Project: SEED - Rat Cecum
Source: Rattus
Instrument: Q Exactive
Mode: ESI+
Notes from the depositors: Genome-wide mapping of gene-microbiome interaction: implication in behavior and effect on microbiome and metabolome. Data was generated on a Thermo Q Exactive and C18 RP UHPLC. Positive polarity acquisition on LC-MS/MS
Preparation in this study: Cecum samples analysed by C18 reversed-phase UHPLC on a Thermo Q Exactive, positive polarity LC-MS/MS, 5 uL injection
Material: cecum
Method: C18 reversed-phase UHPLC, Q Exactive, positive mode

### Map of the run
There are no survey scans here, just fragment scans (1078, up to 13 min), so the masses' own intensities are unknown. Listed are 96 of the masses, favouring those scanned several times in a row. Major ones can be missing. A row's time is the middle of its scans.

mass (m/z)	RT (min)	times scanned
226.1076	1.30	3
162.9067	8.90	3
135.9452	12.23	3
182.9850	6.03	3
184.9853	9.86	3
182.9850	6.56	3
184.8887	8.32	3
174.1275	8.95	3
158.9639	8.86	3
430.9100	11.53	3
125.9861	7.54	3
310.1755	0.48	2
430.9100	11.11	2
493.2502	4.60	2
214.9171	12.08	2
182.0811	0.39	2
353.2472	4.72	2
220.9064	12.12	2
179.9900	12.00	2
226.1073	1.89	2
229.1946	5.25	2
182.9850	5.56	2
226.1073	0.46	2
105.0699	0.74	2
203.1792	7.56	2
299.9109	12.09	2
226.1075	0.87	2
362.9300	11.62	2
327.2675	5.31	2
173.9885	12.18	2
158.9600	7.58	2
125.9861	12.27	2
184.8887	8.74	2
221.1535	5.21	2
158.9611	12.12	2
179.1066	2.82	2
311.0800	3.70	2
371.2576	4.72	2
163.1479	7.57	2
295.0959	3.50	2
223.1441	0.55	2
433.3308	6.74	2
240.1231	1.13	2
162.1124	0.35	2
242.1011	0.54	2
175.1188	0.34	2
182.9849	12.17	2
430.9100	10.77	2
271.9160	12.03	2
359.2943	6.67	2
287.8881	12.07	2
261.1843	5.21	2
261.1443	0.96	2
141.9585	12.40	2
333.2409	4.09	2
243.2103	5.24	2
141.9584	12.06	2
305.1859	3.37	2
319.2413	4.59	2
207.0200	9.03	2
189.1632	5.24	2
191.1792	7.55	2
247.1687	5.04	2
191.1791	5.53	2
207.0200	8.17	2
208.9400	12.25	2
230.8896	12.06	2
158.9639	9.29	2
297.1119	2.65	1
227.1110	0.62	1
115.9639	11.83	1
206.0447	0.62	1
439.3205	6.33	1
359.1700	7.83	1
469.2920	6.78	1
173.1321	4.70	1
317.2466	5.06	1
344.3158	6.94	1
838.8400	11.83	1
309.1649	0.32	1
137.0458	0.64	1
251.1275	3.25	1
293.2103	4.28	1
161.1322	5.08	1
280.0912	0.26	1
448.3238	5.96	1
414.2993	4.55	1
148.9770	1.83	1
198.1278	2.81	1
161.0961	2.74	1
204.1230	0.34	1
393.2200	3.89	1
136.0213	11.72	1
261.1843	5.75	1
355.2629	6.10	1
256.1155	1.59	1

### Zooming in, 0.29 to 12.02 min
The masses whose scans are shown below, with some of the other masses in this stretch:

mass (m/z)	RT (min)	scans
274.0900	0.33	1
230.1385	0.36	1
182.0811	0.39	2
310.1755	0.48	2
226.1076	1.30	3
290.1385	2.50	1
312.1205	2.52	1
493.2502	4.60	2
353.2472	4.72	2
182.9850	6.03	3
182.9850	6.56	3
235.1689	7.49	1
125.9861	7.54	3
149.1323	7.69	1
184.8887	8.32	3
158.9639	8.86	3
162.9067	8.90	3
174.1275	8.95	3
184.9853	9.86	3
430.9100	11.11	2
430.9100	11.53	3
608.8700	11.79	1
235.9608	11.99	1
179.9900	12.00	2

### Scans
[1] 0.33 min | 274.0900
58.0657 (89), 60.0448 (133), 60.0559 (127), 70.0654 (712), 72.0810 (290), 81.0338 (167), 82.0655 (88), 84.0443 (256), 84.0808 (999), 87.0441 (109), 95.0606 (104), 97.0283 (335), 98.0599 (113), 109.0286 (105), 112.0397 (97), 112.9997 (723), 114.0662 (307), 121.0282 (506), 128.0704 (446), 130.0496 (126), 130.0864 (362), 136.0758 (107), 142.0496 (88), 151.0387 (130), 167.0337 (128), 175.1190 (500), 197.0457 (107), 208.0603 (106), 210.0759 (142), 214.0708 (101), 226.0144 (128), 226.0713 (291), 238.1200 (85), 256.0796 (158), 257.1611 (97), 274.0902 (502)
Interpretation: Ion formula probably C9H17NNaO7+. Another ion of the same compound would help confirm this. (p = 0.53).
Fragment ions:
- 58.0657 C3H8N+
- 60.0448 C2H6NO+
- 70.0654 C4H8N+
- 72.0810 C4H10N+
- 81.0338 C5H5O+
- 82.0655 C5H8N+
- 84.0443 C4H6NO+
- 84.0808 C5H10N+
- 87.0441 C4H7O2+
- 97.0283 C5H5O2+
- 98.0599 C5H8NO+
- 109.0286 C6H5O2+
- 112.0397 C5H6NO2+
- 121.0282 C7H5O2+
- 128.0704 C6H10NO2+
- 130.0496 C5H8NO3+
- 130.0864 C6H12NO2+
- 136.0758 C8H10NO+
- 142.0496 C6H8NO3+
- 151.0387 C8H7O3+
- 167.0337 C8H7O4+
- 214.0708 C9H12NO5+
- 256.0796 C9H15NNaO6+
- 274.0902 C9H17NNaO7+ precursor

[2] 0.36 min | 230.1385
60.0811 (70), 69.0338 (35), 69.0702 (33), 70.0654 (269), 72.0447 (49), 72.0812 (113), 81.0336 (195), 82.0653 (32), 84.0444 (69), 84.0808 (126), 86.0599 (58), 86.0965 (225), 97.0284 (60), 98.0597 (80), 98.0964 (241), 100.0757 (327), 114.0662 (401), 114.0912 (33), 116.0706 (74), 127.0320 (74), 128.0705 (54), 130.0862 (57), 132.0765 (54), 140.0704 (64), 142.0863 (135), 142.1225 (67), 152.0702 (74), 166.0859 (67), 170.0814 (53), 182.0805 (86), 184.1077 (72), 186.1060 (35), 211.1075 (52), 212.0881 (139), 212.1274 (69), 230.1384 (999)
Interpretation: Ion formula C11H20NO4+; adduct and structure open. (p = 0.94).
Fragment ions:
- 60.0811 C3H10N+
- 69.0338 C4H5O+
- 69.0702 C5H9+
- 70.0654 C4H8N+
- 72.0447 C3H6NO+
- 72.0812 C4H10N+
- 81.0336 C5H5O+
- 82.0653 C5H8N+
- 84.0444 C4H6NO+
- 84.0808 C5H10N+
- 86.0599 C4H8NO+
- 86.0965 C5H12N+
- 97.0284 C5H5O2+
- 98.0597 C5H8NO+
- 98.0964 C6H12N+
- 100.0757 C5H10NO+
- 114.0912 C6H12NO+
- 128.0705 C6H10NO2+
- 130.0862 C6H12NO2+
- 140.0704 C7H10NO2+
- 142.0863 C7H12NO2+
- 142.1225 C8H16NO+
- 152.0702 C8H10NO2+
- 166.0859 C9H12NO2+
- 170.0814 C8H12NO3+
- 182.0805 C9H12NO3+
- 212.1274 C11H18NO3+
- 230.1384 C11H20NO4+ precursor

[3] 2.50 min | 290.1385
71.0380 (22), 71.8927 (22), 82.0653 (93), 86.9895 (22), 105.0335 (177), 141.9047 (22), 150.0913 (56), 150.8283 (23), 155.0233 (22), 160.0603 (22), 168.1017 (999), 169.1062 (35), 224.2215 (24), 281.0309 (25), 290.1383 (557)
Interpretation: Likely Benzoylecgonine, CN1C2CCC1C(C(=O)O)C(OC(=O)c1ccccc1)C2 (C16H19NO4, [M+H]+). (p = 0.90).
Fragment ions:
- 82.0653 C5H8N+
- 105.0335 C7H5O+ benzoyl
- 150.0913 C9H12NO+
- 168.1017 C9H14NO2+ (piece *C1CC2CCC(C1C(=O)O)N2C)
- 290.1383 C16H20NO4+ precursor
Candidates for C16H19NO4 [M+H]+, with the chance of each:
- Benzoylecgonine, CN1C2CCC1C(C(=O)O)C(OC(=O)c1ccccc1)C2, p=90%
- not listed, p=10%

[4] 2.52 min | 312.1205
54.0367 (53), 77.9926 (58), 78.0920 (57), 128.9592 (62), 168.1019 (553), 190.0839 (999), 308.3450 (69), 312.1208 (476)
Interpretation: Elutes with scan 3, and the two masses fit one molecule, C16H19NO4, as [M+H]+ there and [M+Na]+ here. Going by this scan only: Tentatively Norcocaine, COC(=O)C1C2CCC(CC1OC(=O)c1ccccc1)N2 (C16H19NO4, [M+Na]+). (p = 0.62).
Fragment ions:
- 168.1019 C9H14NO2+
- 190.0839 C9H13NNaO2+
- 312.1208 C16H19NNaO4+ precursor
Candidates for C16H19NO4 [M+Na]+, with the chance of each:
- Norcocaine, COC(=O)C1C2CCC(CC1OC(=O)c1ccccc1)N2, p=62%
- not listed, p=38%

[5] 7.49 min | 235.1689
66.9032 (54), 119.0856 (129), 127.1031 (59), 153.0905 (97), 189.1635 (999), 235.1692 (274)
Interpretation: Likely formula C15H22O2 ([M+H]+, ion C15H23O2+). (p = 0.77).
Fragment ions:
- 119.0856 C9H11+
- 153.0905 C9H13O2+
- 189.1635 C14H21+
- 235.1692 C15H23O2+ precursor

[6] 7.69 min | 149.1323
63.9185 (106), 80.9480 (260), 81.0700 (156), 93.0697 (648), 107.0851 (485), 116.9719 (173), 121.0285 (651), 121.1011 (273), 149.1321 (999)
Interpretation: Ion formula C11H17+; adduct and structure open. (p = 1.00).
Fragment ions:
- 81.0700 C6H9+
- 93.0697 C7H9+
- 107.0851 C8H11+
- 121.1011 C9H13+
- 149.1321 C11H17+ precursor

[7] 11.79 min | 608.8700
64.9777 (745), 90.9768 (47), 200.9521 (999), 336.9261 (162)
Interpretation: Likely inorganic or metal-containing ion. (p = 0.80)

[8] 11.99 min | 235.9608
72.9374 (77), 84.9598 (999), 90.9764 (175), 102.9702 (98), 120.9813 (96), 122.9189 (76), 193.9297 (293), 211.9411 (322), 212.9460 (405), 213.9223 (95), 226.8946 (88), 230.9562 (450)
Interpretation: Likely inorganic or metal-containing ion. (p = 0.80)

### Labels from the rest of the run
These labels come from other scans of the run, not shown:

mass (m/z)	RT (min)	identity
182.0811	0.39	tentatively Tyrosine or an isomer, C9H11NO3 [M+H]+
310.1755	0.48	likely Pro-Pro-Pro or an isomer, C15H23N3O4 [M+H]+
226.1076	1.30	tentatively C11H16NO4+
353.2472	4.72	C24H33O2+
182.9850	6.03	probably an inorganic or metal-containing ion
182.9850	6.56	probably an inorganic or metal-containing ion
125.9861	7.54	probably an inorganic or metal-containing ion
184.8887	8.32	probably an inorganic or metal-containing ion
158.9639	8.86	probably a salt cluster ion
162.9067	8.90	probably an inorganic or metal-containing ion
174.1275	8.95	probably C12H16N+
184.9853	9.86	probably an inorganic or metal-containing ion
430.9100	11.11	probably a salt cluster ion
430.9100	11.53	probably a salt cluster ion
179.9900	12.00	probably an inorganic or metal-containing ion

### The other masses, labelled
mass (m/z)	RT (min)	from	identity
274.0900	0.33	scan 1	tentatively C9H17NNaO7+
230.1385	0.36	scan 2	C11H20NO4+
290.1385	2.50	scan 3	likely Benzoylecgonine, C16H19NO4 [M+H]+
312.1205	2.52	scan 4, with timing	tentatively Norcocaine, C16H19NO4 [M+Na]+, though it may just be [M+Na]+ of the molecule that gives 290.1385 (likely Benzoylecgonine)
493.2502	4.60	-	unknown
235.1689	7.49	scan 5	probably C15H22O2 [M+H]+
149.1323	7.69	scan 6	C11H17+
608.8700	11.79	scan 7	probably an inorganic or metal-containing ion
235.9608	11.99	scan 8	probably an inorganic or metal-containing ion